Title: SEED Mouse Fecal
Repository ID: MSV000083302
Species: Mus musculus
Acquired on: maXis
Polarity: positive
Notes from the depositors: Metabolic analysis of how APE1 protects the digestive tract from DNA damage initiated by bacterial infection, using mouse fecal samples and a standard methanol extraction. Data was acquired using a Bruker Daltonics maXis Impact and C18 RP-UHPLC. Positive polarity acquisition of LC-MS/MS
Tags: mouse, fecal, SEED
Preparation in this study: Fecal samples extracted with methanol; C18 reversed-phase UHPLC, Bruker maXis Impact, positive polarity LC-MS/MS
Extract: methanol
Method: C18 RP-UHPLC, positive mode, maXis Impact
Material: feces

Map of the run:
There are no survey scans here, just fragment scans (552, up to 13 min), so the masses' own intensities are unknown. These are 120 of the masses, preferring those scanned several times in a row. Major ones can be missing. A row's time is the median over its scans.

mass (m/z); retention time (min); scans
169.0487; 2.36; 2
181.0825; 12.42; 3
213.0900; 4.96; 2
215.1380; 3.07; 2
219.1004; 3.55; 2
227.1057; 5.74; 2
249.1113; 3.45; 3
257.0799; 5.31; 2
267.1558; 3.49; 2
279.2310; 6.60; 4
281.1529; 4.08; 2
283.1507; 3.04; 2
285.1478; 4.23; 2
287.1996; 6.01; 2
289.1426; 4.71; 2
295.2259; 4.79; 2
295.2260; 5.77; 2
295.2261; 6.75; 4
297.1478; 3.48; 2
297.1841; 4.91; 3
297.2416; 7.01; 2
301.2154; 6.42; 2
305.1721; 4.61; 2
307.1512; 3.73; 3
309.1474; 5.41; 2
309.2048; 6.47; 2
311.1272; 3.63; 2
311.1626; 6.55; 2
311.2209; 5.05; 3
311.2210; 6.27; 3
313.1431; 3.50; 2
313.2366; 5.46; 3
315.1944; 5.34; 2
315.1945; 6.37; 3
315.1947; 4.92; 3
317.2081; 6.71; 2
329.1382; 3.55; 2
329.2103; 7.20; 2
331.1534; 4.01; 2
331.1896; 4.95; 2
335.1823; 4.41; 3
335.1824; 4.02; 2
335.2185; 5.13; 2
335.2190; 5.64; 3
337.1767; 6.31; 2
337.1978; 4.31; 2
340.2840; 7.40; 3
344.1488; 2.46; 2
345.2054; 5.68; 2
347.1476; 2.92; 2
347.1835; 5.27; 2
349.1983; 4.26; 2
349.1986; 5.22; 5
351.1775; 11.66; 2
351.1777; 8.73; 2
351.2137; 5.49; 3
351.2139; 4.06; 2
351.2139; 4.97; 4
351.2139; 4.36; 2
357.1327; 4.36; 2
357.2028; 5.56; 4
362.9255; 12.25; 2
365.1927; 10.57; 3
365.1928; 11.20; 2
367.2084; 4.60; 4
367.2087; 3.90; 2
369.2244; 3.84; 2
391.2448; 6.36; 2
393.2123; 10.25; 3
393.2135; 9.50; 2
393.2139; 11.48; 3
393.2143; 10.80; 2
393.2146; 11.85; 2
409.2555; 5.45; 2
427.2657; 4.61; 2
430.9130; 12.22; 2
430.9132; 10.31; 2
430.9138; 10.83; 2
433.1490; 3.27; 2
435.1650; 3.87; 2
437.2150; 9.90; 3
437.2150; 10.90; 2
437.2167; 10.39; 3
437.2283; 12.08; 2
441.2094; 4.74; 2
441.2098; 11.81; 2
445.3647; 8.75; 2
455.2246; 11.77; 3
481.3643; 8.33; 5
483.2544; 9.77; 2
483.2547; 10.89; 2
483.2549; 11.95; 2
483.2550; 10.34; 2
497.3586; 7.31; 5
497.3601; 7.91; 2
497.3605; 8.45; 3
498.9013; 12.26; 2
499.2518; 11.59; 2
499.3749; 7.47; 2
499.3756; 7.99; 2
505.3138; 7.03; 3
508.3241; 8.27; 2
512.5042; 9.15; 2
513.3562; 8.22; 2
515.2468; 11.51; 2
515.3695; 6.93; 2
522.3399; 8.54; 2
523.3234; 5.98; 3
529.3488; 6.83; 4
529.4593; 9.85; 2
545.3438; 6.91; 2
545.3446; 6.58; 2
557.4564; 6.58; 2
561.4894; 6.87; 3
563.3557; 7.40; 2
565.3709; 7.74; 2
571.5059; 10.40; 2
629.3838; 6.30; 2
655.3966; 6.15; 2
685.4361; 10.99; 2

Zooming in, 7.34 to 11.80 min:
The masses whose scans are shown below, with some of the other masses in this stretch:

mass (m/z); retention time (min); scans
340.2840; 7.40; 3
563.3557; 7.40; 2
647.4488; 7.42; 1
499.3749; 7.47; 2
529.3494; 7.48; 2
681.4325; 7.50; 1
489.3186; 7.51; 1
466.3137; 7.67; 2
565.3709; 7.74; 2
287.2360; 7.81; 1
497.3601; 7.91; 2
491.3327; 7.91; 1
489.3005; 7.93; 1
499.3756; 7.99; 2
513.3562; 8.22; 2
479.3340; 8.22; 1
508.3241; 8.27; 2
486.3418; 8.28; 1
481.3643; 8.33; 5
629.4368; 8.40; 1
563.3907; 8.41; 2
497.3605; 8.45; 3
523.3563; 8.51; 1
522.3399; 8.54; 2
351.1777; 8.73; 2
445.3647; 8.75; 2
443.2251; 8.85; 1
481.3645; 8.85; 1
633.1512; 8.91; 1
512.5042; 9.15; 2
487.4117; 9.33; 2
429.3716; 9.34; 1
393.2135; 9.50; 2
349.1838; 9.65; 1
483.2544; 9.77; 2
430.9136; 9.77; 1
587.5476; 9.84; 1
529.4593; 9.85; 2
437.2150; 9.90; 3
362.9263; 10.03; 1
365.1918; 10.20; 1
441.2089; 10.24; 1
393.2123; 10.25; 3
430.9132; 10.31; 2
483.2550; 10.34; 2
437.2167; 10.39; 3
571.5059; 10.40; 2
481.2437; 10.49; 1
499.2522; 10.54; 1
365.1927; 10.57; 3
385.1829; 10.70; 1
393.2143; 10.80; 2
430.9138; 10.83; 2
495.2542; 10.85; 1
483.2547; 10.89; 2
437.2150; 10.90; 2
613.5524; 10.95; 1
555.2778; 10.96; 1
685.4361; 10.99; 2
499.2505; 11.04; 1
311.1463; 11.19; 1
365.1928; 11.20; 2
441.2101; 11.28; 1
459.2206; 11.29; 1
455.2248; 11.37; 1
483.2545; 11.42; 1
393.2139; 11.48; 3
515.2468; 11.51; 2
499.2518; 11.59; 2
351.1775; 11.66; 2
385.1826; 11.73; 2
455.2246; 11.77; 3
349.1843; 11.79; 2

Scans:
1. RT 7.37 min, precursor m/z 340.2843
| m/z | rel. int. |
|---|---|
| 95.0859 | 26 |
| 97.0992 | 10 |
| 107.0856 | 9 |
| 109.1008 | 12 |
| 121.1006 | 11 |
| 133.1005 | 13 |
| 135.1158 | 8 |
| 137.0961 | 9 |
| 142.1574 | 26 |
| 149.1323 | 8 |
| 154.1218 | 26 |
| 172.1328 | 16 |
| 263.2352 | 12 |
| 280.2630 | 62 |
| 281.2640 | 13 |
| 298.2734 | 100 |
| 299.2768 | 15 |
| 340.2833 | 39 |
C20H38NO3+; most likely C20H37NO3 as [M+H]+. No structure assigned.

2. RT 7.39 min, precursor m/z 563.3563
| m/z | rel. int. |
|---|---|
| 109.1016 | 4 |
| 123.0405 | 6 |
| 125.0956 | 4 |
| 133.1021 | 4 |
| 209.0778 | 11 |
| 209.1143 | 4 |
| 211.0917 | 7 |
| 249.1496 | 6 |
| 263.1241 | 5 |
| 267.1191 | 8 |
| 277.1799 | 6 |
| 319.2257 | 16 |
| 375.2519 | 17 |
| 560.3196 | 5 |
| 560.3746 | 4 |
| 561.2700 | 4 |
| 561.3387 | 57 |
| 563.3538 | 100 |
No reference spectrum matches. No confident formula. Small ions: 125.0956 C8H13O+.

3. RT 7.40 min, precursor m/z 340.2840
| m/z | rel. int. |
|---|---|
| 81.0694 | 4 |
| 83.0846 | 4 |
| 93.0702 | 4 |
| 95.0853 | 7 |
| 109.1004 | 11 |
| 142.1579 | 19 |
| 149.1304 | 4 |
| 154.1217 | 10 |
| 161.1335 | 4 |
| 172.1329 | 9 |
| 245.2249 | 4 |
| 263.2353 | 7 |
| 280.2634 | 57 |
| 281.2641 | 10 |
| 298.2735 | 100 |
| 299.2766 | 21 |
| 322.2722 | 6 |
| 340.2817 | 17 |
C20H38NO3+; most likely C20H37NO3 as [M+H]+. No structure assigned.

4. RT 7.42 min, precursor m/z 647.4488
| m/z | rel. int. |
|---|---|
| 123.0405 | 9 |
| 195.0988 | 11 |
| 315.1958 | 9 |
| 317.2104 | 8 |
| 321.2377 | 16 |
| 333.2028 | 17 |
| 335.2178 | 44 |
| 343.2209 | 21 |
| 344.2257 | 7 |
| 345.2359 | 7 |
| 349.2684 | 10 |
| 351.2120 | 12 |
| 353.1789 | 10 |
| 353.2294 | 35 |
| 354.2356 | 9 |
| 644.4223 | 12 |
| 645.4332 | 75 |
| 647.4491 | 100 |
Tentative composition C36H64NaO8+. This spectrum alone may not be enough to confirm it.

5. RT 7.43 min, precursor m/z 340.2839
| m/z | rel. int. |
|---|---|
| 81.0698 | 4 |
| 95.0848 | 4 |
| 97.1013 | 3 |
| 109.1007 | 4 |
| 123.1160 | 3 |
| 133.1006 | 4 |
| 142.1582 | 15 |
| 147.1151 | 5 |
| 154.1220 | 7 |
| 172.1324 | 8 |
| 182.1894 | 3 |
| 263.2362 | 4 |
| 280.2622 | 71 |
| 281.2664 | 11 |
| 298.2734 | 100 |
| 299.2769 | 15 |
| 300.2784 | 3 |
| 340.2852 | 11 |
C20H38NO3+; most likely C20H37NO3 as [M+H]+. No structure assigned.

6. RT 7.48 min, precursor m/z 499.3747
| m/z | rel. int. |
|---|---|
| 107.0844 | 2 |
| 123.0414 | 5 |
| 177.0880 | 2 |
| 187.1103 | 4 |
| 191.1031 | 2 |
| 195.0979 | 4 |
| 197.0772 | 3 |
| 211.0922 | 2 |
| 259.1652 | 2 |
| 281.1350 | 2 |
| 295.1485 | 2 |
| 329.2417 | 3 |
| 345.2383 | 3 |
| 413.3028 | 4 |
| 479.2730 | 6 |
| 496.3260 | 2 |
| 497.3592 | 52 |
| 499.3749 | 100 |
Tentative composition C30H52NaO4+.

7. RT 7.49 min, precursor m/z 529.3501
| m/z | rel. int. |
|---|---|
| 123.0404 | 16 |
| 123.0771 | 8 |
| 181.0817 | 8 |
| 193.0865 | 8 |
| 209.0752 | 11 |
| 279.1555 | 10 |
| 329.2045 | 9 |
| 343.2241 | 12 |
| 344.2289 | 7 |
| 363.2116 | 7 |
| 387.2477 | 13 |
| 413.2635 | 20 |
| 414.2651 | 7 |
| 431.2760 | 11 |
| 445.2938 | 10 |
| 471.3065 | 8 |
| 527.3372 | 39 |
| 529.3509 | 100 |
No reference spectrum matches. No confident formula.

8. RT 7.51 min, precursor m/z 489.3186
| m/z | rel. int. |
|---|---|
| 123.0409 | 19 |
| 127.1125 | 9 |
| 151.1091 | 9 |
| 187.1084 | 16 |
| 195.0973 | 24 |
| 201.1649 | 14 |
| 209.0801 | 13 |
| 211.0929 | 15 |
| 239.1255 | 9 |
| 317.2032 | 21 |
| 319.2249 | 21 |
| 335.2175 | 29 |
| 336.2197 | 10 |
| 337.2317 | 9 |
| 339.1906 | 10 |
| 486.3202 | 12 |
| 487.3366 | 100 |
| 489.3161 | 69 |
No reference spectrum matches. No confident formula.

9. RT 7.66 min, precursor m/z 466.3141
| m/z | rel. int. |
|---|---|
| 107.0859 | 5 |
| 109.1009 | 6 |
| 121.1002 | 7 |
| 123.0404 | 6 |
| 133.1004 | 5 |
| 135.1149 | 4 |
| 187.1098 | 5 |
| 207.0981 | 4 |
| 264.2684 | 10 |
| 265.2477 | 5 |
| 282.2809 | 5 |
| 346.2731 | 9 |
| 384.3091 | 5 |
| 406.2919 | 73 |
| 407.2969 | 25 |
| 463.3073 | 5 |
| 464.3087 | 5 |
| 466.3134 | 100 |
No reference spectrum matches. No confident formula. Precursor loses C2H4O2 to 406.2919. Small ions: 109.1009 C8H13+.

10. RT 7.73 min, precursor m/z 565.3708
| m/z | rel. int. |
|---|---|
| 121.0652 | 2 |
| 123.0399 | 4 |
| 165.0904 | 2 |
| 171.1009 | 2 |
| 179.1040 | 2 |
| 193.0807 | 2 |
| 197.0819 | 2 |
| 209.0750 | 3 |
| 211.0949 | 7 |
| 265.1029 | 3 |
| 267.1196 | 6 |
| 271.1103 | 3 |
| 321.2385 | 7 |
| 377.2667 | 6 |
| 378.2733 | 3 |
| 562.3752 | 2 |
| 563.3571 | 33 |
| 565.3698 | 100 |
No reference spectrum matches. No confident formula. Small ions: 171.1009 C9H15O3+, 165.0904 C10H13O2+.

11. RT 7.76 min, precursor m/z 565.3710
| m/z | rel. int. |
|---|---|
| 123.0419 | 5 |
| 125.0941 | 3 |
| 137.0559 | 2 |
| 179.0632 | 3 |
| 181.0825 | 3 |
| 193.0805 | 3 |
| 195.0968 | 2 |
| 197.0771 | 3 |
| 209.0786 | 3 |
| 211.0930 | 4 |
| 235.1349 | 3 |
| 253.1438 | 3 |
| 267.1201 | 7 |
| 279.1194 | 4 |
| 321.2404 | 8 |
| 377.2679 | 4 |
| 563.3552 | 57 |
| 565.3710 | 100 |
Tentative composition C30H54NaO8+. This ion alone may not settle the call.

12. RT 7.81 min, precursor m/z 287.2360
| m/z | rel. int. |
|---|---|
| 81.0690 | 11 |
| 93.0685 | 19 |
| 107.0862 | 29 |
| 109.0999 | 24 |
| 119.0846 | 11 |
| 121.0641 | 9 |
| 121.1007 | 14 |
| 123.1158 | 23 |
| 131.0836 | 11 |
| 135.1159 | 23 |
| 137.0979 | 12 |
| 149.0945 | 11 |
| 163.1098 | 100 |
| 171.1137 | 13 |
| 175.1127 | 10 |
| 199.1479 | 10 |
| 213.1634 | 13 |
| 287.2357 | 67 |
C20H31O+; most likely C20H30O as [M+H]+. No structure assigned. Confidence 0.92. Class: Prenol lipids.
Peak assignments:
m/z 81.0690 C6H9+
m/z 93.0685 C7H9+
m/z 109.0999 C8H13+
m/z 119.0846 C9H11+
m/z 121.0641 C8H9O+
m/z 123.1158 C9H15+
m/z 135.1159 C10H15+
m/z 149.0945 C10H13O+
m/z 163.1098 C11H15O+
m/z 199.1479 C15H19+
m/z 213.1634 C16H21+
m/z 287.2357 C20H31O+ precursor

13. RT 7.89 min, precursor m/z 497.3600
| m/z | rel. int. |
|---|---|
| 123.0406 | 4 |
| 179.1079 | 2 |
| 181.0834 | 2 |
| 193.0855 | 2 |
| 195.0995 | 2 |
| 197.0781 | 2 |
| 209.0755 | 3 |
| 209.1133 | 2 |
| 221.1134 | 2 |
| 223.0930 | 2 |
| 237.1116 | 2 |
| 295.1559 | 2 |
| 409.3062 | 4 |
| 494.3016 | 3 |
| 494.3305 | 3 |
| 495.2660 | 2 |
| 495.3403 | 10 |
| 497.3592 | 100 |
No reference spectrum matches. No confident formula.

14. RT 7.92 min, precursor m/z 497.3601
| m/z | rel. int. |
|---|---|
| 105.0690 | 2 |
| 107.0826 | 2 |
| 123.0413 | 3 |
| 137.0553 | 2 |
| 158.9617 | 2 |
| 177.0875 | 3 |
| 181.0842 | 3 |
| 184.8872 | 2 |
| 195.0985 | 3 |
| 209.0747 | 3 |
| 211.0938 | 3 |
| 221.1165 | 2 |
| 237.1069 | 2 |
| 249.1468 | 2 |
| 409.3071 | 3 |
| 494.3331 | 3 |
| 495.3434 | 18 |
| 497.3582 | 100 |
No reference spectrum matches. No confident formula. Small ions: 105.0690 C8H9+.

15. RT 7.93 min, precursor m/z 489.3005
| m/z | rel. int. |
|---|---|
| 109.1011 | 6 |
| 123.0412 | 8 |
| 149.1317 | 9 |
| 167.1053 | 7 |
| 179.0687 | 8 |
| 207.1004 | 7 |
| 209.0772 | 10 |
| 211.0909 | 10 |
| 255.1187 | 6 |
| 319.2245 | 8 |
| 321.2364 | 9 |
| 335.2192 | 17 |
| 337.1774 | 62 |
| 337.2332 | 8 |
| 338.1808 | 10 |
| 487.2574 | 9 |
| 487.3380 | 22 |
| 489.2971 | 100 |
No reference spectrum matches. No confident formula. Small ions: 149.1317 C11H17+.

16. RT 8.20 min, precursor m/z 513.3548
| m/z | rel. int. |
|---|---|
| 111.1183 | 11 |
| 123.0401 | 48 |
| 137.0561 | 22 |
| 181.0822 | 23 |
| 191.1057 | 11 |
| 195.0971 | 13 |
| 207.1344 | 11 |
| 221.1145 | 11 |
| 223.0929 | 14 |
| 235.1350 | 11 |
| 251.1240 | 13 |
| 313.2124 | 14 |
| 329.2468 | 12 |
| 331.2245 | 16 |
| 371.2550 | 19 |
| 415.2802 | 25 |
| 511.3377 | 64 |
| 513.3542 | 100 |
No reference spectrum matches. No confident formula.

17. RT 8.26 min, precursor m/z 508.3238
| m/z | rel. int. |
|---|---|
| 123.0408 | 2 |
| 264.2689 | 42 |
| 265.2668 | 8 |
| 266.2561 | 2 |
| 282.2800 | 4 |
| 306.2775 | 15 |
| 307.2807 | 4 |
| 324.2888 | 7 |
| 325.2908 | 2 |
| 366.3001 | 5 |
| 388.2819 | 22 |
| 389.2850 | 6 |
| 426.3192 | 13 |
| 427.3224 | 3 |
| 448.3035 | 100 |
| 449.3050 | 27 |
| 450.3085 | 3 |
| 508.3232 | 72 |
Tentative composition C26H47NNaO7+. This ion alone may not settle the call. Confidence 0.64.
Peak assignments:
m/z 306.2775 C20H36NO+
m/z 324.2888 C20H38NO2+
m/z 388.2819 C24H38NO3+
m/z 426.3192 C24H44NO5+
m/z 448.3035 C26H42NO5+
m/z 508.3232 C26H47NNaO7+ precursor

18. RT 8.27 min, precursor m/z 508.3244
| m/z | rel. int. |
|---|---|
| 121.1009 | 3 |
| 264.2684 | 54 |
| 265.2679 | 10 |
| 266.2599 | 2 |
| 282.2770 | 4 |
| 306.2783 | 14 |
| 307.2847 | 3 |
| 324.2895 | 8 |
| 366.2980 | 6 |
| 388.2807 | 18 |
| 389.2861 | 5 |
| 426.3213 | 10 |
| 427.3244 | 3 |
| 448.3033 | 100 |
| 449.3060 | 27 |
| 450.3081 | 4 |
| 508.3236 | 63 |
Tentatively [(2S,3S,4R)-2-acetamido-3,4-diacetyloxyoctadecyl] acetate, CCCCCCCCCCCCCCC(OC(C)=O)C(OC(C)=O)C(COC(C)=O)NC(C)=O or a related isomer (C26H47NO7, [M+Na]+). Confidence 0.50. Class: Carboxylic acids and derivatives.
Peak assignments:
m/z 282.2770 C18H36NO+
m/z 306.2783 C20H36NO+
m/z 366.2980 C22H40NO3+
m/z 388.2807 C22H39NNaO3+
m/z 448.3033 C26H42NO5+
m/z 508.3236 C26H47NNaO7+ precursor
Chance of each structure for C26H47NO7 [M+Na]+:
[(2S,3S,4R)-2-acetamido-3,4-diacetyloxyoctadecyl] acetate, CCCCCCCCCCCCCCC(OC(C)=O)C(OC(C)=O)C(COC(C)=O)NC(C)=O (0.33)
CC(=O)NC(COC(C)=O)C(OC(C)=O)C(CCCCCCCCCCCC(C)C)OC(C)=O (in silico) (0.07)
[(2R,3R,6S)-2-acetamido-3,6-diacetyloxyoctadecyl] acetate, CCCCCCCCCCCCC(CCC(OC(C)=O)C(COC(C)=O)NC(C)=O)OC(C)=O (0.05)
something else (0.55)

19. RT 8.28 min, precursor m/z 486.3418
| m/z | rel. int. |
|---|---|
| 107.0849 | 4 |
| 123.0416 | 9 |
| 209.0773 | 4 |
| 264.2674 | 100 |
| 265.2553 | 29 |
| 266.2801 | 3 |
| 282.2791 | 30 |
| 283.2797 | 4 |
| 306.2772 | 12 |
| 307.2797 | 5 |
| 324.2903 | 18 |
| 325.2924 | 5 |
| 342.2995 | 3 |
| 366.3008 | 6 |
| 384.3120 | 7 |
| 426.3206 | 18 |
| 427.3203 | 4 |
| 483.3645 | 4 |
Appears at about the same time as scan 18, and the two masses fit one molecule, C26H47NO7, as [M+Na]+ there and [M+H]+ here. Without that clue: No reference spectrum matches. No confident formula. Precursor loses C2H4O2 to 426.3206, C6H12O6 to 306.2772.

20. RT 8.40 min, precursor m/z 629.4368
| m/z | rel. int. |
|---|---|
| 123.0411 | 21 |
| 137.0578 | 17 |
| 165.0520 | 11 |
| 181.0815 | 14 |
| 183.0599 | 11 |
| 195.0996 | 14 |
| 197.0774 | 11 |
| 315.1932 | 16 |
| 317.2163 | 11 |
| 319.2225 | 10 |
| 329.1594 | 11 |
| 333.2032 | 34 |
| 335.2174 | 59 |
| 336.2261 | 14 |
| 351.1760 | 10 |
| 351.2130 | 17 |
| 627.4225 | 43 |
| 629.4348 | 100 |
Tentative composition C36H62NaO7+. This spectrum alone may not be enough to confirm it. Confidence 0.70.
Peak assignments:
m/z 123.0411 C5H8NaO2+
m/z 165.0520 C7H10NaO3+
m/z 195.0996 C11H15O3+
m/z 197.0774 C8H14NaO4+
m/z 315.1932 C20H27O3+
m/z 319.2225 C18H32NaO3+
m/z 335.2174 C18H32NaO4+
m/z 351.1760 C17H28NaO6+
m/z 351.2130 C18H32NaO5+
m/z 629.4348 C36H62NaO7+ precursor

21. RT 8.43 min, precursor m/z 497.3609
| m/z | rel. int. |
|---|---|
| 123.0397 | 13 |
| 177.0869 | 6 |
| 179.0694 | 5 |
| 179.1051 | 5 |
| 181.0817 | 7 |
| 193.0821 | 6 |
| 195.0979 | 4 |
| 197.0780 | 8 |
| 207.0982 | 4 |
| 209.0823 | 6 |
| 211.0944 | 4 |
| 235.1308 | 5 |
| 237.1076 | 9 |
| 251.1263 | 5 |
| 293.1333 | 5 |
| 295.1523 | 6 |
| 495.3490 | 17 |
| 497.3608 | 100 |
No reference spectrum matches. No confident formula.

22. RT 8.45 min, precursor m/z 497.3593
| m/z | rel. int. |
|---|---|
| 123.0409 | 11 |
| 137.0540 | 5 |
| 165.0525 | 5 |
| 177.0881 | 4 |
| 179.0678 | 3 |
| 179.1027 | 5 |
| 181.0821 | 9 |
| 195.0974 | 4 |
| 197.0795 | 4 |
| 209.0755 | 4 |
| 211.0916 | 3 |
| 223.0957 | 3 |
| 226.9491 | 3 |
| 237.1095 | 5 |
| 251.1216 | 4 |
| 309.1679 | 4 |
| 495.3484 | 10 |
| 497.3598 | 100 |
Tentative composition C30H50NaO4+. This scan alone may not settle the call.

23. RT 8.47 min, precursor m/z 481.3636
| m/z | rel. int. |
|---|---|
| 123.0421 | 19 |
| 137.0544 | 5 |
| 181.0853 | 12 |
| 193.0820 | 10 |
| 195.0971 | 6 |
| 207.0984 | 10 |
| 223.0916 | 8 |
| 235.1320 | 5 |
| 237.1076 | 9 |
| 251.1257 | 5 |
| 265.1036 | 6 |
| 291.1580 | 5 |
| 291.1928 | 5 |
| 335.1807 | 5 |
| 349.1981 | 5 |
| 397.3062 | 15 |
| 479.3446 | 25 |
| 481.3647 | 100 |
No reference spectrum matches. No confident formula.

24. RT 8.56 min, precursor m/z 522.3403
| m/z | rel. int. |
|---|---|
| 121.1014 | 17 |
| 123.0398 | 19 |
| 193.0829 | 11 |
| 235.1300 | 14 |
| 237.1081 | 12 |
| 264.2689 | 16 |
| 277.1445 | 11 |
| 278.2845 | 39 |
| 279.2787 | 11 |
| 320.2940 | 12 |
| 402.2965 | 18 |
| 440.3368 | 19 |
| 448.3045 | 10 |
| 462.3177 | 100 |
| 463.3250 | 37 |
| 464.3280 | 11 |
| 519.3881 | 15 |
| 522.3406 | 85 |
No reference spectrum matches. No confident formula. Precursor loses C2H4O2 to 462.3177.

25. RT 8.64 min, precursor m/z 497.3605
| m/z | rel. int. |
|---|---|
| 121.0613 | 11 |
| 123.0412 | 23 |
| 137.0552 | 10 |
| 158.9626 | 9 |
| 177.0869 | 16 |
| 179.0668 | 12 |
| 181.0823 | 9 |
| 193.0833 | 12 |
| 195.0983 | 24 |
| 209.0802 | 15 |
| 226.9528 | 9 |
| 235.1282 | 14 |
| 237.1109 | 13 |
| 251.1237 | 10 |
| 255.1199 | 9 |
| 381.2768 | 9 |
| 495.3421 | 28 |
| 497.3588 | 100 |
Tentative composition C30H50NaO4+. This scan alone may not settle the call. Confidence 0.56.
Peak assignments:
m/z 121.0613 C6H10NaO+
m/z 123.0412 C5H8NaO2+
m/z 177.0869 C9H14NaO2+
m/z 179.0668 C8H12NaO3+
m/z 181.0823 C8H14NaO3+
m/z 193.0833 C9H14NaO3+
m/z 195.0983 C9H16NaO3+
m/z 209.0802 C11H13O4+
m/z 235.1282 C12H20NaO3+
m/z 237.1109 C13H17O4+
m/z 251.1237 C12H20NaO4+
m/z 497.3588 C30H50NaO4+ precursor

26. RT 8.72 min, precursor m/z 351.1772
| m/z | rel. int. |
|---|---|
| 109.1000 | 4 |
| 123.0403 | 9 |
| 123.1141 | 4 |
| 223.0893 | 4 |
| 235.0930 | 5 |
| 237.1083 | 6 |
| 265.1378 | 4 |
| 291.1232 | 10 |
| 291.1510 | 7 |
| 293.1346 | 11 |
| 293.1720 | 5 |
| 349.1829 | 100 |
Tentative composition C17H28NaO6+. This spectrum alone may not be enough to confirm it. Much of the strong signal is not assigned to this ion.

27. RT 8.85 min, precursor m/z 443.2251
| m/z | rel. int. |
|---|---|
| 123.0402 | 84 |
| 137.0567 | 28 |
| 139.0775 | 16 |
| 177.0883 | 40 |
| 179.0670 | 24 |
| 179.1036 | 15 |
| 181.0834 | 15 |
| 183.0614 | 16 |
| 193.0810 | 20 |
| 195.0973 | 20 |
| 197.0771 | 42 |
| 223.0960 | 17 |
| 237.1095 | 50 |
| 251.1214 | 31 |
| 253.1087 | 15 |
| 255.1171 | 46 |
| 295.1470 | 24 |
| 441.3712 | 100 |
Tentative composition C20H36NaO9+. This scan alone may not settle the call.

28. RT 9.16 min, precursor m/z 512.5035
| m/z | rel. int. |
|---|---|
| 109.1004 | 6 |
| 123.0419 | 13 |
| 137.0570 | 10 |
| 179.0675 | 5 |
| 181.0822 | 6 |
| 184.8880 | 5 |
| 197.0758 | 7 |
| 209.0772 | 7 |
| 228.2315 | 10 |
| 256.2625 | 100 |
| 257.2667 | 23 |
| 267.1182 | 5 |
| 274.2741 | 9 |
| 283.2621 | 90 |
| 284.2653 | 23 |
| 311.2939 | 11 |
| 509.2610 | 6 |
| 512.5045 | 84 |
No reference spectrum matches. Ranked ion formulas (unconfirmed): C32H66NO3+, score 0.34. Small ions: 109.1004 C8H13+.

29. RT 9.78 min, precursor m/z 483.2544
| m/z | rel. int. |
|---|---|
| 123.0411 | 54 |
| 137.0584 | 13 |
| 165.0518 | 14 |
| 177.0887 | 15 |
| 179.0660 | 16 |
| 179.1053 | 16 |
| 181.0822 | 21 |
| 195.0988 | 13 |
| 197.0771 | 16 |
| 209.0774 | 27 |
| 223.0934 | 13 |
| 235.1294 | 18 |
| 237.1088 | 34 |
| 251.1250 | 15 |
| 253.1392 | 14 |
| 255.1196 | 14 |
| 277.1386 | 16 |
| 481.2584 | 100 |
Tentative composition C23H40NaO9+. This scan alone may not settle the call. Confidence 0.72.
Peak assignments:
m/z 123.0411 C5H8NaO2+
m/z 137.0584 C8H9O2+
m/z 165.0518 C7H10NaO3+
m/z 179.0660 C8H12NaO3+
m/z 179.1053 C11H15O2+
m/z 181.0822 C8H14NaO3+
m/z 195.0988 C9H16NaO3+
m/z 197.0771 C8H14NaO4+
m/z 209.0774 C9H14NaO4+
m/z 223.0934 C10H16NaO4+
m/z 235.1294 C12H20NaO3+
m/z 237.1088 C11H18NaO4+
m/z 251.1250 C12H20NaO4+
m/z 253.1392 C12H22NaO4+
m/z 255.1196 C11H20NaO5+
m/z 277.1386 C14H22NaO4+

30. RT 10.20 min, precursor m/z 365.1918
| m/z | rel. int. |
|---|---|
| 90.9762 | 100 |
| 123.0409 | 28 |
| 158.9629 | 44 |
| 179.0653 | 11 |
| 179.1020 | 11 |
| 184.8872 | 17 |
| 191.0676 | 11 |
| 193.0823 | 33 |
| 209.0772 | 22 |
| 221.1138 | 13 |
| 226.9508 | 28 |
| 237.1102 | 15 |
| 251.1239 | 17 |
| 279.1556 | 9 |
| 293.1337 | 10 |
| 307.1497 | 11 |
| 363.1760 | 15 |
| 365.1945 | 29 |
Tentative composition C18H30NaO6+. This spectrum alone may not be enough to confirm it.

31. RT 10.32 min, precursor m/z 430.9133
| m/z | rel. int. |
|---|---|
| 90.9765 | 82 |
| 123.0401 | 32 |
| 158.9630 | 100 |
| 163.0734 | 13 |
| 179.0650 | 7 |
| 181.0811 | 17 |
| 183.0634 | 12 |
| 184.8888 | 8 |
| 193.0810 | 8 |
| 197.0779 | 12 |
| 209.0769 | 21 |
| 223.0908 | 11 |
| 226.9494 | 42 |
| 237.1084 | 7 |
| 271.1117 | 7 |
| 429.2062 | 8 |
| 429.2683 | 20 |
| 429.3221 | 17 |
Likely salt cluster ion. This scan alone may not settle the call. Confidence 0.78.

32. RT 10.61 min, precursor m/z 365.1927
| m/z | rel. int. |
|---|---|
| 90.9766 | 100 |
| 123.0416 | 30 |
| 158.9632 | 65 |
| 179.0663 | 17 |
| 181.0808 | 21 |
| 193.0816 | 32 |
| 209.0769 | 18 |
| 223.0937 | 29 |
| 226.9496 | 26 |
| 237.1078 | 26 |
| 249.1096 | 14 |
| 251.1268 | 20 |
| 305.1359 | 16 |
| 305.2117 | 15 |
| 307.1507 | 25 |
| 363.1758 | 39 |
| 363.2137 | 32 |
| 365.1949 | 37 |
Tentative composition C18H30NaO6+. This spectrum alone may not be enough to confirm it.

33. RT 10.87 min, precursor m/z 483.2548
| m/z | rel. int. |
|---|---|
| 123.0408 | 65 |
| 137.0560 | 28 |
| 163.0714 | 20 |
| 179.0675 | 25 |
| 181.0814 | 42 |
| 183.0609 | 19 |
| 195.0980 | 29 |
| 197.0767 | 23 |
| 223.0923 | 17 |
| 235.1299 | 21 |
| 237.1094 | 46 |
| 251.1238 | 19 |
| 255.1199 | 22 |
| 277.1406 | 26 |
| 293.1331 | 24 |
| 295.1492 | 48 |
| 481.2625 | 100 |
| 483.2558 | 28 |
Tentative composition C23H40NaO9+. This scan alone may not settle the call. Confidence 0.72.
Peak assignments:
m/z 123.0408 C5H8NaO2+
m/z 137.0560 C6H10NaO2+
m/z 163.0714 C8H12NaO2+
m/z 179.0675 C8H12NaO3+
m/z 183.0609 C7H12NaO4+
m/z 195.0980 C9H16NaO3+
m/z 197.0767 C8H14NaO4+
m/z 223.0923 C10H16NaO4+
m/z 235.1299 C12H20NaO3+
m/z 237.1094 C11H18NaO4+
m/z 251.1238 C12H20NaO4+
m/z 255.1199 C11H20NaO5+
m/z 295.1492 C14H24NaO5+
m/z 483.2558 C23H40NaO9+ precursor

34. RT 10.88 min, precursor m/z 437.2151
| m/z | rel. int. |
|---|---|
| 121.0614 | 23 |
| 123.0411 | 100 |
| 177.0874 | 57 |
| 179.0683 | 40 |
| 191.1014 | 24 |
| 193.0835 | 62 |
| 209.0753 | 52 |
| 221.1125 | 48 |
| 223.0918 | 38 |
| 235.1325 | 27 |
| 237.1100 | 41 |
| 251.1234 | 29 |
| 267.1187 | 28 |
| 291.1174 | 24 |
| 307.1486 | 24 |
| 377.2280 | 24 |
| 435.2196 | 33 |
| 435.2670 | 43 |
Tentative composition C23H33O8+. Much of the strong signal is not assigned to this ion.

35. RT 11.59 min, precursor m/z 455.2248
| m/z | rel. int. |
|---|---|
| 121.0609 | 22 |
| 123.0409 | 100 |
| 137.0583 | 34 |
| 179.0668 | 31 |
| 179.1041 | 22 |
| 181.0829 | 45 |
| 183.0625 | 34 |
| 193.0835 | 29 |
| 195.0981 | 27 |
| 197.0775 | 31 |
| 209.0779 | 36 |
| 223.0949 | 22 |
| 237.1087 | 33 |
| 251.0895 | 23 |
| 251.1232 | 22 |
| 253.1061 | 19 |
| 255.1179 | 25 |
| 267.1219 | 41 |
C21H36NaO9+; most likely C21H36O9 as [M+Na]+. No structure assigned. Confidence 0.81.
Peak assignments:
m/z 121.0609 C6H10NaO+
m/z 123.0409 C5H8NaO2+
m/z 137.0583 C8H9O2+
m/z 179.0668 C8H12NaO3+
m/z 179.1041 C9H16NaO2+
m/z 181.0829 C8H14NaO3+
m/z 183.0625 C7H12NaO4+
m/z 195.0981 C9H16NaO3+
m/z 197.0775 C8H14NaO4+
m/z 209.0779 C9H14NaO4+
m/z 223.0949 C12H15O4+
m/z 237.1087 C11H18NaO4+
m/z 251.1232 C12H20NaO4+
m/z 253.1061 C13H17O5+
m/z 267.1219 C14H19O5+

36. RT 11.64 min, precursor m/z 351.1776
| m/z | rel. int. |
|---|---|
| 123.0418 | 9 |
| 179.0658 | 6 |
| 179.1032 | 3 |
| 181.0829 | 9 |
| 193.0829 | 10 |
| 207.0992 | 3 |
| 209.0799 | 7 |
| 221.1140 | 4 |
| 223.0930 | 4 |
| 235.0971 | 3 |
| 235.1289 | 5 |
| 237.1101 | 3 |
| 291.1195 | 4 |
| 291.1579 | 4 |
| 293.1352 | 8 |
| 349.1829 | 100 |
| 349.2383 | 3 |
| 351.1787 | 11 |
Tentative composition C17H28NaO6+. This spectrum alone may not be enough to confirm it. Much of the strong signal is not assigned to this ion.

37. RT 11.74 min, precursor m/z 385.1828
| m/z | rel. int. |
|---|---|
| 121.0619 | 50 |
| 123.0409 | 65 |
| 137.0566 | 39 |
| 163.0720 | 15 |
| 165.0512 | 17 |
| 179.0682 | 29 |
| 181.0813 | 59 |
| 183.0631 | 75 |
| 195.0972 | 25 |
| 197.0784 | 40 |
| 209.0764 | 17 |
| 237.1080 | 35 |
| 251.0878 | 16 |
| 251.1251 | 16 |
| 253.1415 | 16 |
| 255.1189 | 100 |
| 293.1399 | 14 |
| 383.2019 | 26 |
Tentative composition C17H30NaO8+. Confidence 0.60.
Peak assignments:
m/z 121.0619 C6H10NaO+
m/z 123.0409 C5H8NaO2+
m/z 137.0566 C6H10NaO2+
m/z 163.0720 C8H12NaO2+
m/z 165.0512 C7H10NaO3+
m/z 195.0972 C9H16NaO3+
m/z 209.0764 C9H14NaO4+
m/z 237.1080 C11H18NaO4+
m/z 251.0878 C11H16NaO5+
m/z 253.1415 C14H21O4+
m/z 255.1189 C11H20NaO5+

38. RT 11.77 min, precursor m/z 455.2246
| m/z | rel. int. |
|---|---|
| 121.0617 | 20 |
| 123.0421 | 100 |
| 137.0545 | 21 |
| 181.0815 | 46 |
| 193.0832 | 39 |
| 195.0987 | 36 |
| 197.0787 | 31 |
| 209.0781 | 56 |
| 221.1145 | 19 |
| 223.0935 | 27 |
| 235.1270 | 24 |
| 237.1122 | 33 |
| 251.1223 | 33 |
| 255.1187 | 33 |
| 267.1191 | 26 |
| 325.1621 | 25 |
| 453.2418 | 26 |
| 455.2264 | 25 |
Tentative composition C21H36NaO9+. This scan alone may not settle the call.

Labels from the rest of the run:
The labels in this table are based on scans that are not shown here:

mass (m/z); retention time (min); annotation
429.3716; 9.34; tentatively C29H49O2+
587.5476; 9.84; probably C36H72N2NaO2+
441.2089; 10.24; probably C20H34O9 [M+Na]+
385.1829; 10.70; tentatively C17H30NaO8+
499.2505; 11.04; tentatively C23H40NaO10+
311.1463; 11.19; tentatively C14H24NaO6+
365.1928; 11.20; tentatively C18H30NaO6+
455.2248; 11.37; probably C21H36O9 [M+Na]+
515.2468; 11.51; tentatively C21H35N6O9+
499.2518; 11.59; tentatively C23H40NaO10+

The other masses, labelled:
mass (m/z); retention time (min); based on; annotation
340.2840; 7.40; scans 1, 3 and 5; probably C20H37NO3 [M+H]+
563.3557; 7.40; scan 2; unknown
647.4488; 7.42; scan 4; tentatively C36H64NaO8+
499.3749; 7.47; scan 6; tentatively C30H52NaO4+
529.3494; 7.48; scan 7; unknown
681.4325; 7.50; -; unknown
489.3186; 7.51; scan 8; unknown
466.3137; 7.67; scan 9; unknown
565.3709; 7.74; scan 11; tentatively C30H54NaO8+
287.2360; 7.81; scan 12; probably C20H30O [M+H]+
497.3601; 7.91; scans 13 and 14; unknown
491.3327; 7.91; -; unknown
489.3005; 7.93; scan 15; unknown
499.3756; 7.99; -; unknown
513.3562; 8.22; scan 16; unknown
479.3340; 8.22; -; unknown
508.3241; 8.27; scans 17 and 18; tentatively [(2S,3S,4R)-2-acetamido-3,4-diacetyloxyoctadecyl] acetate or an isomer, C26H47NO7 [M+Na]+
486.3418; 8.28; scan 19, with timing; probably [M+H]+ of the molecule that gives 508.3241 (C26H47NO7)
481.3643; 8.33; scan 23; unknown
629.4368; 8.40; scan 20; tentatively C36H62NaO7+
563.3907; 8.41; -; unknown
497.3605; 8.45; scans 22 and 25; tentatively C30H50NaO4+
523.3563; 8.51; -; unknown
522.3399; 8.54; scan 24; unknown
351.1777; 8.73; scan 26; tentatively C17H28NaO6+ (the spectrum may be mixed)
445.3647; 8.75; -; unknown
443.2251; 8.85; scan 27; tentatively C20H36NaO9+
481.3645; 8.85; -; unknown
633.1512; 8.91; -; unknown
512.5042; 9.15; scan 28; unknown
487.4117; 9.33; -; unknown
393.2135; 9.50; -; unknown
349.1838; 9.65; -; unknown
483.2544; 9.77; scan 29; tentatively C23H40NaO9+
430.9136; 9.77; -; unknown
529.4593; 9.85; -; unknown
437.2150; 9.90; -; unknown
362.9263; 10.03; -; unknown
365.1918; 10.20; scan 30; tentatively C18H30NaO6+
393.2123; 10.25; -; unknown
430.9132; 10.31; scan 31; probably a salt cluster ion
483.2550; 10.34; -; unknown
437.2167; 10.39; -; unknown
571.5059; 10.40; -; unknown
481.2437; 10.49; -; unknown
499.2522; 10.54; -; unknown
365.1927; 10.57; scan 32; tentatively C18H30NaO6+
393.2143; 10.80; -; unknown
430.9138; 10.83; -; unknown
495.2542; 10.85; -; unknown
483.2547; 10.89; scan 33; tentatively C23H40NaO9+
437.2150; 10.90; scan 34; tentatively C23H33O8+ (the spectrum may be mixed)
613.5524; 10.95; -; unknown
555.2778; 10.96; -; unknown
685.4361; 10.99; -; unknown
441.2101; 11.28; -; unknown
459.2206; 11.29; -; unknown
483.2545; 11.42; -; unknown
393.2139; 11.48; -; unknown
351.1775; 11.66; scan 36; tentatively C17H28NaO6+ (the spectrum may be mixed)
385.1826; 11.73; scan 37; tentatively C17H30NaO8+
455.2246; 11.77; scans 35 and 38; probably C21H36O9 [M+Na]+
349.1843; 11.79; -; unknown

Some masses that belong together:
- At 8.27 min, 2 masses probably come from one molecule, tentatively [(2S,3S,4R)-2-acetamido-3,4-diacetyloxyoctadecyl] acetate or an isomer (C26H47NO7): 508.3241 [M+Na]+ and 486.3418 [M+H]+.